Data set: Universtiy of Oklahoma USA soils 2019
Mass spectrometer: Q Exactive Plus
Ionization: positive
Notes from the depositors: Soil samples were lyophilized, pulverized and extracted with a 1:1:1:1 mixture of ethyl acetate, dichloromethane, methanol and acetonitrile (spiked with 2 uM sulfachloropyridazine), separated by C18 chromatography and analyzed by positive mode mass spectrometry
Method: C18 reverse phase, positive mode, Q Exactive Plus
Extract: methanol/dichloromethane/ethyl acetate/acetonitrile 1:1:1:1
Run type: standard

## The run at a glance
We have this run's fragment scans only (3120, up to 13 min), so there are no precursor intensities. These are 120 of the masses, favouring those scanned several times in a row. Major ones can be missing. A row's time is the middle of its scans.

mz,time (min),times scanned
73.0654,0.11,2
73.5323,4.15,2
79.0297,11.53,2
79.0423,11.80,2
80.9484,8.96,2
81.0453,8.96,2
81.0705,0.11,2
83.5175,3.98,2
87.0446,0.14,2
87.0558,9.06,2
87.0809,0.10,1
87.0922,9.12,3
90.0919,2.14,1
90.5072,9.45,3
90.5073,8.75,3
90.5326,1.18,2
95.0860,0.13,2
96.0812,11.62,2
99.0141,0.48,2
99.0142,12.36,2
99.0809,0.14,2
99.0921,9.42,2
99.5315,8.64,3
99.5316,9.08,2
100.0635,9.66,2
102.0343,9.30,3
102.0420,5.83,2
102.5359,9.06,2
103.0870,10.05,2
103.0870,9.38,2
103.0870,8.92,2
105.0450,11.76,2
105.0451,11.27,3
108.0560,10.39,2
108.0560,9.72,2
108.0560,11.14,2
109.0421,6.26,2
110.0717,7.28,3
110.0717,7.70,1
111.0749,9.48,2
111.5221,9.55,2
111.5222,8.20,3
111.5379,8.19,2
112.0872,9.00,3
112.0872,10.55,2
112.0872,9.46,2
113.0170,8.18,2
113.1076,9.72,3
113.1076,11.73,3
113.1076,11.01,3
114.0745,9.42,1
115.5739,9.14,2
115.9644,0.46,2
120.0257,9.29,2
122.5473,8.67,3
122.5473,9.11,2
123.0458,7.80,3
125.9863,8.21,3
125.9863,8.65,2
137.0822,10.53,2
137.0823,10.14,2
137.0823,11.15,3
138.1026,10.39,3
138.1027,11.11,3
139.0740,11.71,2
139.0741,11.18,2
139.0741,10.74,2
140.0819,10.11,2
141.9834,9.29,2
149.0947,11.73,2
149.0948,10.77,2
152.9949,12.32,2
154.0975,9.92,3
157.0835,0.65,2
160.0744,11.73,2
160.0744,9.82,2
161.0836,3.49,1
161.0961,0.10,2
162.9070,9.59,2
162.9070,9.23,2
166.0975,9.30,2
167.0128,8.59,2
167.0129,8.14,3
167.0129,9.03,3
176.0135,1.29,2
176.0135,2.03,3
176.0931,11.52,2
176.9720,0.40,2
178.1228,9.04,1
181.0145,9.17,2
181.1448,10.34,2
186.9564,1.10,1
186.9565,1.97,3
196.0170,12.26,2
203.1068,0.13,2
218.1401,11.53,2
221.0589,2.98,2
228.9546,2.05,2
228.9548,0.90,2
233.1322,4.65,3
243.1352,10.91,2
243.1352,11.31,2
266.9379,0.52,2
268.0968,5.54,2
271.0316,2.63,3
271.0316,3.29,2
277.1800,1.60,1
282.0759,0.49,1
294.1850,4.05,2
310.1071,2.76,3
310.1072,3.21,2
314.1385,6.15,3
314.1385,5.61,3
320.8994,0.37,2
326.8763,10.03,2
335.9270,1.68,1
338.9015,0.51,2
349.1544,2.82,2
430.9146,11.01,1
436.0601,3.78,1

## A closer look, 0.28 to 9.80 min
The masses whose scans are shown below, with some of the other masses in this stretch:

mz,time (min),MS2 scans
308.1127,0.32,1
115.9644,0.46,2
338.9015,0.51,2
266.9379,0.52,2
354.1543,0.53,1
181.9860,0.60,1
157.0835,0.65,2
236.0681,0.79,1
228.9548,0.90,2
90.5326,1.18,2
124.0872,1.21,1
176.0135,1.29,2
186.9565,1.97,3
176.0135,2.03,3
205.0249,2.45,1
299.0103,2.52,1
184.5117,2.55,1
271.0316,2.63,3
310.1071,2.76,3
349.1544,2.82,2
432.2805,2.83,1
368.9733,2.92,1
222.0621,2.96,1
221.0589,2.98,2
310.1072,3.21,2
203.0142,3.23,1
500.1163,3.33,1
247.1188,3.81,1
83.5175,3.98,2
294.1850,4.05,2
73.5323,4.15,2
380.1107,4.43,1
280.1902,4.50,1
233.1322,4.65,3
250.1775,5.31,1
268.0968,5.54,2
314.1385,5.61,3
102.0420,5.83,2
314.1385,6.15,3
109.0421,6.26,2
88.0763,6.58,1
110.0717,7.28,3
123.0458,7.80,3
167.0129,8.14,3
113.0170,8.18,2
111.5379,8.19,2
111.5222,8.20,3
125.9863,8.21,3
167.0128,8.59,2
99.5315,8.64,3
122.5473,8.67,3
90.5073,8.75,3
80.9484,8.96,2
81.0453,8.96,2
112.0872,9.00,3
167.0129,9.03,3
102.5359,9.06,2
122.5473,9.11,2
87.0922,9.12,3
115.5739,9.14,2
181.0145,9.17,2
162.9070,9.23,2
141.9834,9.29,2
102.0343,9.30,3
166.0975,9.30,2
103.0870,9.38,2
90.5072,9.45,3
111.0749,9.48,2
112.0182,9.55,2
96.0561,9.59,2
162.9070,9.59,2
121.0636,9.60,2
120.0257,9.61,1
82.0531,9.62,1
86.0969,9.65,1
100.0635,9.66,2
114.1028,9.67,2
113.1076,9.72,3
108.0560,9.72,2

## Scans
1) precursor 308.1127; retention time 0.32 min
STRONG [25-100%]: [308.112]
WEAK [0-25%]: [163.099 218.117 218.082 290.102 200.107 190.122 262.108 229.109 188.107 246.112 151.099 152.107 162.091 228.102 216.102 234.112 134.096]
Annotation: Likely formula C15H17NO6 ([M+H]+, ion C15H18NO6+).
Peak formulas, by exact mass: m/z 134.096 C9H12N+ | m/z 151.099 C9H13NO+• | m/z 152.107 C9H14NO+ | m/z 162.091 C10H12NO+ | m/z 163.099 C10H13NO+• | m/z 188.107 C12H14NO+ | m/z 190.122 C12H16NO+ | m/z 200.107 C13H14NO+ | m/z 216.102 C13H14NO2+ | m/z 218.082 C12H12NO3+ | m/z 228.102 C14H14NO2+ | m/z 229.109 C14H15NO2+• | m/z 234.112 C13H16NO3+ | m/z 246.112 C14H16NO3+ | m/z 262.108 C14H16NO4+ | m/z 290.102 C15H16NO5+ | m/z 308.112 C15H18NO6+ precursor

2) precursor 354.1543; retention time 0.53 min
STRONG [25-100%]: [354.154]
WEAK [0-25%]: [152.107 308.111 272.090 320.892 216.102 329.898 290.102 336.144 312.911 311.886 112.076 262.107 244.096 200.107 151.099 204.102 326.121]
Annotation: Likely formula C17H23NO7 ([M+H]+, ion C17H24NO7+).
Peak formulas, by exact mass: m/z 112.076 C6H10NO+ | m/z 151.099 C9H13NO+• | m/z 152.107 C9H14NO+ | m/z 200.107 C13H14NO+ | m/z 204.102 C12H14NO2+ | m/z 216.102 C13H14NO2+ | m/z 244.096 C14H14NO3+ | m/z 272.090 C12H16O7+• | m/z 290.102 C15H16NO5+ | m/z 336.144 C17H22NO6+ | m/z 354.154 C17H24NO7+ precursor
Structure candidates for C17H23NO7 [M+H]+, most likely first: CCOC(=O)CCN1C(=O)C2CCC3C(=O)CC(O)C(O)C3C2C1=O (0.38) | other (0.62)

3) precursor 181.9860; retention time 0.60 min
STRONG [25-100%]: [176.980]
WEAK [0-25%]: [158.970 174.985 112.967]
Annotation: Likely inorganic or metal-containing ion.

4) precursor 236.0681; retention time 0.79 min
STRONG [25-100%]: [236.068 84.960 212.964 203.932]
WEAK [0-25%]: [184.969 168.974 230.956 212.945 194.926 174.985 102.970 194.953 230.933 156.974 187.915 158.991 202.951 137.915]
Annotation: Best ion formula, uncertain: C13H11NNaO2+. This ion alone may not settle the call. Some main peaks are unassigned, so the spectrum may be mixed.

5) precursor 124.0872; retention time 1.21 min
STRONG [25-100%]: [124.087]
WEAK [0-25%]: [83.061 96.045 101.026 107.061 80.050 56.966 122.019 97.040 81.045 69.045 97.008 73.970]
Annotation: The ion is C6H10N3+.

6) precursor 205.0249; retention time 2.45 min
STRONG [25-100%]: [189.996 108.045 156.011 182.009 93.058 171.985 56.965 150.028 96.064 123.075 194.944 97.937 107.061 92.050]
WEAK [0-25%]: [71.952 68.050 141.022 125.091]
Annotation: No confident match or formula.

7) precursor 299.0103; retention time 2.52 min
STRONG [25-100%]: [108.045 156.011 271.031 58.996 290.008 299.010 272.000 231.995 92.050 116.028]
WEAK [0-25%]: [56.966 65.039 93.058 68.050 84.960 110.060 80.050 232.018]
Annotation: Precursor loses HCN to 272.000. Small ions: 92.050 C6H6N+, 80.050 C5H6N+, 68.050 C4H6N+, 65.039 C5H5+.

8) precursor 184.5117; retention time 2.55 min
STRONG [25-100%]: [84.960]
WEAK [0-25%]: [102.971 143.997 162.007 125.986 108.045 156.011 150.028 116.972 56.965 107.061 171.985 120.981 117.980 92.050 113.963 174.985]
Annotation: Likely inorganic or metal-containing ion.

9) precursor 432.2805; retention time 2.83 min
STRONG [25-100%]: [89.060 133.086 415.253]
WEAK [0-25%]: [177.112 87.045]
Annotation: [M+NH4]+ of C18H38O10, probably Nonaethylene glycol, OCCOCCOCCOCCOCCOCCOCCOCCOCCO. Class: Organooxygen compounds.
Peak formulas, by exact mass: m/z 87.045 C4H7O2+ | m/z 89.060 C4H9O2+ (piece *CCOCCO) | m/z 133.086 C6H13O3+ (piece *CCOCCOCCO) | m/z 177.112 C8H17O4+ (piece *CCOCCOCCOCCO) | m/z 415.253 C18H39O10+
Structure candidates for C18H38O10 [M+NH4]+, most likely first: Nonaethylene glycol, OCCOCCOCCOCCOCCOCCOCCOCCOCCO (0.88) | other (0.12)

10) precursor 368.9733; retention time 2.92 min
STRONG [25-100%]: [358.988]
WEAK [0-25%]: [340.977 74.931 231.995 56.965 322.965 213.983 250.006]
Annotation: Likely inorganic or metal-containing ion.

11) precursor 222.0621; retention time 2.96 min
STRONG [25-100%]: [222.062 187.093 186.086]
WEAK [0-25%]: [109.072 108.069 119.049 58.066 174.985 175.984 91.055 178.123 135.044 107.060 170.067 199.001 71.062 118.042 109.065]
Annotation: The ion is C10H10ClN4+. The selected precursor is its M+1 isotope peak.

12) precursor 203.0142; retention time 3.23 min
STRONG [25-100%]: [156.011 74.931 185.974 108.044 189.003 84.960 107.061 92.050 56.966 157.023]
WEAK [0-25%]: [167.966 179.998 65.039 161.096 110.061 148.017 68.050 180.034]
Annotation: Small ions: 107.061 C6H7N2+, 68.050 C4H6N+, 65.039 C5H5+.

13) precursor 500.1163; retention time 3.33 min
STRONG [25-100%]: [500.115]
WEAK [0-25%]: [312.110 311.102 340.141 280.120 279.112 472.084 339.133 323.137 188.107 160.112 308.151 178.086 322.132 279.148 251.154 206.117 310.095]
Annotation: Small ions: 160.112 C11H14N+.

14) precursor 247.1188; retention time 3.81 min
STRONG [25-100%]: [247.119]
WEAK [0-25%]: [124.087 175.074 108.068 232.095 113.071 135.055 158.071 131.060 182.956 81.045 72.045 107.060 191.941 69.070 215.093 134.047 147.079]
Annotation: [M+H]+ of C12H14N4O2; best candidate, uncertain: 4-N-(2,6-dimethoxypyrimidin-4-yl)benzene-1,4-diamine, COc1cc(Nc2ccc(N)cc2)nc(OC)n1.
Peak formulas, by exact mass: m/z 69.070 C5H9+ | m/z 72.045 C3H6NO+ | m/z 81.045 C4H5N2+ | m/z 107.060 C6H7N2+ | m/z 108.068 C6H8N2+• | m/z 113.071 C5H9N2O+ | m/z 124.087 C6H10N3+ | m/z 131.060 C8H7N2+ | m/z 135.055 C7H7N2O+ | m/z 158.071 C9H8N3+ | m/z 175.074 C9H9N3O+• | m/z 215.093 C11H11N4O+ | m/z 232.095 C11H12N4O2+• | m/z 247.119 C12H15N4O2+ precursor
Structure candidates for C12H14N4O2 [M+H]+, most likely first: 4-N-(2,6-dimethoxypyrimidin-4-yl)benzene-1,4-diamine, COc1cc(Nc2ccc(N)cc2)nc(OC)n1 (0.55) | other (0.45)

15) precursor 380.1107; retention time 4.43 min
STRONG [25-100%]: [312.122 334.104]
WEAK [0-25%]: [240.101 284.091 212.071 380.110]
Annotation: Ranked ion formulas (unconfirmed): C19H17F3NO4+ 0.62; C19H19NNaO6+ 0.35. The first would be C19H16F3NO4 as [M+H]+. Under C19H17F3NO4+: peaks explained: 334.104 C18H15F3NO2+, 284.091 C16H14NO4+, 240.101 C15H14NO2+, 212.071 C13H10NO2+.

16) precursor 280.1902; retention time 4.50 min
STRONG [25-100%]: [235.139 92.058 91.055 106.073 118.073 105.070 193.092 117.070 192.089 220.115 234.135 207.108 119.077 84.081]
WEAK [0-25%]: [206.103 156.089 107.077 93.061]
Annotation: Small ions: 117.070 C9H9+, 105.070 C8H9+, 91.055 C7H7+, 84.081 C5H10N+.

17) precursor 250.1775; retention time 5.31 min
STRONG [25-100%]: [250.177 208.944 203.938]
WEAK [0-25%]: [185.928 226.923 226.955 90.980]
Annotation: Likely inorganic or metal-containing ion.

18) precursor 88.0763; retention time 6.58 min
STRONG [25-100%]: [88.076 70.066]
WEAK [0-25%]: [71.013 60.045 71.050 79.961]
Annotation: Precursor loses H2O to 70.066. Small ions: 71.050 C4H7O+, 70.066 C4H8N+, 60.045 C2H6NO+.

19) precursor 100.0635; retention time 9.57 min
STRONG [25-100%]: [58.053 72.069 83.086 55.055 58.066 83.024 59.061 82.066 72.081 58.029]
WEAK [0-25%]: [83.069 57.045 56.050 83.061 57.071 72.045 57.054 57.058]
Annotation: Precursor loses CO to 72.069, C2H2O to 58.053. Small ions: 83.061 C4H7N2+, 72.045 C3H6NO+, 59.061 C2H7N2+, 58.066 C3H8N+, 58.029 C2H4NO+, 57.045 C2H5N2+, 56.050 C3H6N+, 55.055 C4H7+.

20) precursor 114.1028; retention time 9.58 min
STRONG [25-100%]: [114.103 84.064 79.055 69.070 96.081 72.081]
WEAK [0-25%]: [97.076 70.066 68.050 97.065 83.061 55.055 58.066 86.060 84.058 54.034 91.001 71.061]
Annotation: Best ion formula, uncertain: C5H12N3+.

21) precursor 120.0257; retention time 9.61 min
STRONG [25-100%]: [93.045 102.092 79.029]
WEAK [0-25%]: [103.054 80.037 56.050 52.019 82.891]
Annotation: Unknown.

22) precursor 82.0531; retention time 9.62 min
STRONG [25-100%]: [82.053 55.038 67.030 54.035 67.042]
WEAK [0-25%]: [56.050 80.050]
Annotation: Small ions: 67.030 C3H3N2+, 54.035 C3H4N+.

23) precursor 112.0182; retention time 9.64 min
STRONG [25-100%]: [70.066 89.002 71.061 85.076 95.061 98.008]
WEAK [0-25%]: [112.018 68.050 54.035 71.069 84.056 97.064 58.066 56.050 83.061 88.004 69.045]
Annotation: No confident match or formula.

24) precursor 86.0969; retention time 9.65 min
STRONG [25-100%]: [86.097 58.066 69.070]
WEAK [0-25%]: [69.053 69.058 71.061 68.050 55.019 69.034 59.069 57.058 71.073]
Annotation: Likely formula C5H11N ([M+H]+, ion C5H12N+).
Peak formulas, by exact mass: m/z 58.066 C3H8N+ | m/z 69.070 C5H9+ | m/z 86.097 C5H12N+ precursor
Structure candidates for C5H11N [M+H]+, most likely first: pentan-3-imine, CCC(=N)CC (0.06) | pentan-2-imine, CCCC(C)=N (0.04) | other (0.90)

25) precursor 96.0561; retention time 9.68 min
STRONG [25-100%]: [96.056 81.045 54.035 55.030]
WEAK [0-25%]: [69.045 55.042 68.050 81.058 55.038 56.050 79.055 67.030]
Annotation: Best ion formula, uncertain: C4H6N3+.
Peak formulas, by exact mass: m/z 54.035 C3H4N+ | m/z 55.030 C2H3N2+ | m/z 56.050 C3H6N+ | m/z 69.045 C3H5N2+ | m/z 96.056 C4H6N3+ precursor
Structure candidates for C4H5N3 [M+H]+, most likely first: 2-aminopyrimidine, Nc1ncccn1 (0.14) | other (0.86)

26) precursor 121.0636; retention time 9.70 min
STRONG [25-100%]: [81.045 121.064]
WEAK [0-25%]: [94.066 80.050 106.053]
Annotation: Small ions: 81.045 C4H5N2+, 80.050 C5H6N+.

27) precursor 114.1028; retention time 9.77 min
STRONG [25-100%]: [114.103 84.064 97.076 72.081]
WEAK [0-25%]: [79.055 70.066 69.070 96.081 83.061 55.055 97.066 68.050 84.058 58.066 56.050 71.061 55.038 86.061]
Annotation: The ion is C5H12N3+.
Peak formulas, by exact mass: m/z 55.055 C4H7+ | m/z 56.050 C3H6N+ | m/z 58.066 C3H8N+ | m/z 68.050 C4H6N+ | m/z 70.066 C4H8N+ | m/z 71.061 C3H7N2+ | m/z 72.081 C4H10N+ | m/z 83.061 C4H7N2+ | m/z 97.076 C5H9N2+ | m/z 114.103 C5H12N3+ precursor

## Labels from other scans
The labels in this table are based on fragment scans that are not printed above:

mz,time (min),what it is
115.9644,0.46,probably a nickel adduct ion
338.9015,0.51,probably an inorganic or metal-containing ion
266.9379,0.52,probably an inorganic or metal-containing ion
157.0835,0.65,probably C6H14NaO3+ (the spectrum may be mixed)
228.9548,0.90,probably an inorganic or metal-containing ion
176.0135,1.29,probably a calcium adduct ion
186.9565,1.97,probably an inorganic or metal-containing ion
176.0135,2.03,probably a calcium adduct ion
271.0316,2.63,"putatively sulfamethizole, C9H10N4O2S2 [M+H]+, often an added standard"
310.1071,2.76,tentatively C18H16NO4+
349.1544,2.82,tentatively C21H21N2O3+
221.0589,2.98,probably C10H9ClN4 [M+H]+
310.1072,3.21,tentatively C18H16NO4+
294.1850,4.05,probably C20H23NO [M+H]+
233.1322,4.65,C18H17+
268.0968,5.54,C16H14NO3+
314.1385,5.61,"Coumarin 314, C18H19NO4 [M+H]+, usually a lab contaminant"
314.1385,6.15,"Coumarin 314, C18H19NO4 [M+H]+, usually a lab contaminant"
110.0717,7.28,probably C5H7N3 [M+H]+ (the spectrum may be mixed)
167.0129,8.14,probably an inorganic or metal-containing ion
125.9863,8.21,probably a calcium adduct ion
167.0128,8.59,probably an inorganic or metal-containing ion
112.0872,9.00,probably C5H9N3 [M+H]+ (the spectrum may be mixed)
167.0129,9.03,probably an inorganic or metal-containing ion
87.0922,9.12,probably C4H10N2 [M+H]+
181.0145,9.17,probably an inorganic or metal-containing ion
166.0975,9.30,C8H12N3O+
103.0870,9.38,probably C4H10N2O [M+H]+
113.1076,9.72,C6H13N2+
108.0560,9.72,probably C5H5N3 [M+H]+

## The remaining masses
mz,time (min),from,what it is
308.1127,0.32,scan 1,probably C15H17NO6 [M+H]+
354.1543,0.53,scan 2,probably C17H23NO7 [M+H]+
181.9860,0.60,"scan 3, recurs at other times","probably an inorganic or metal-containing ion (perhaps background, or a peak's tail)"
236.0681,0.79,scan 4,tentatively C13H11NNaO2+ (the spectrum may be mixed)
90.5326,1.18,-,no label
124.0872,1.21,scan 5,probably C6H10N3+
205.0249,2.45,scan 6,no label
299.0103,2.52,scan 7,no label
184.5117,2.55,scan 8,probably an inorganic or metal-containing ion
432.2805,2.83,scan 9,"likely Nonaethylene glycol, C18H38O10 [M+NH4]+, usually a lab contaminant"
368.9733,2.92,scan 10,probably an inorganic or metal-containing ion
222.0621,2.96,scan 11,perhaps an isotope peak of C10H10ClN4+
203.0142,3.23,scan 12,no label
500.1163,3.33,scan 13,no label
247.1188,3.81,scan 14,"tentatively 4-N-(2,6-dimethoxypyrimidin-4-yl)benzene-1,4-diamine, C12H14N4O2 [M+H]+"
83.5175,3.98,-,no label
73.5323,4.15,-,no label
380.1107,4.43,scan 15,no label
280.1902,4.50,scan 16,no label
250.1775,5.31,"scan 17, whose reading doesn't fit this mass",no label
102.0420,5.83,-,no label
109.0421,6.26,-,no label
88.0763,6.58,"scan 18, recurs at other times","no label (perhaps background, or a peak's tail)"
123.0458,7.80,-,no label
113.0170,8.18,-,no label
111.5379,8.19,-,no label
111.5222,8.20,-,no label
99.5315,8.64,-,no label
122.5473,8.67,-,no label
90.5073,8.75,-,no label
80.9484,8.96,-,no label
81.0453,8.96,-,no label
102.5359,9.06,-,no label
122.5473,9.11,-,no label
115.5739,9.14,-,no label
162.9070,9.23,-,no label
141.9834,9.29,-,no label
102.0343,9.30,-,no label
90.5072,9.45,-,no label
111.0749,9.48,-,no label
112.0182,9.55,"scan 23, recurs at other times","no label (perhaps background, or a peak's tail)"
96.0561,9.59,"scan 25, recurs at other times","tentatively C4H6N3+ (perhaps background, or a peak's tail)"
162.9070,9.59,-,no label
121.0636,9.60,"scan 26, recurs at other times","no label (perhaps background, or a peak's tail)"
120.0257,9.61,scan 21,no label
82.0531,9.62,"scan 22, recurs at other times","no label (perhaps background, or a peak's tail)"
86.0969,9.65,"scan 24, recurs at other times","probably C5H11N [M+H]+ (perhaps background, or a peak's tail)"
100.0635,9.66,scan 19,no label
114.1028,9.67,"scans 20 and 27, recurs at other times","tentatively C5H12N3+ (perhaps background, or a peak's tail)"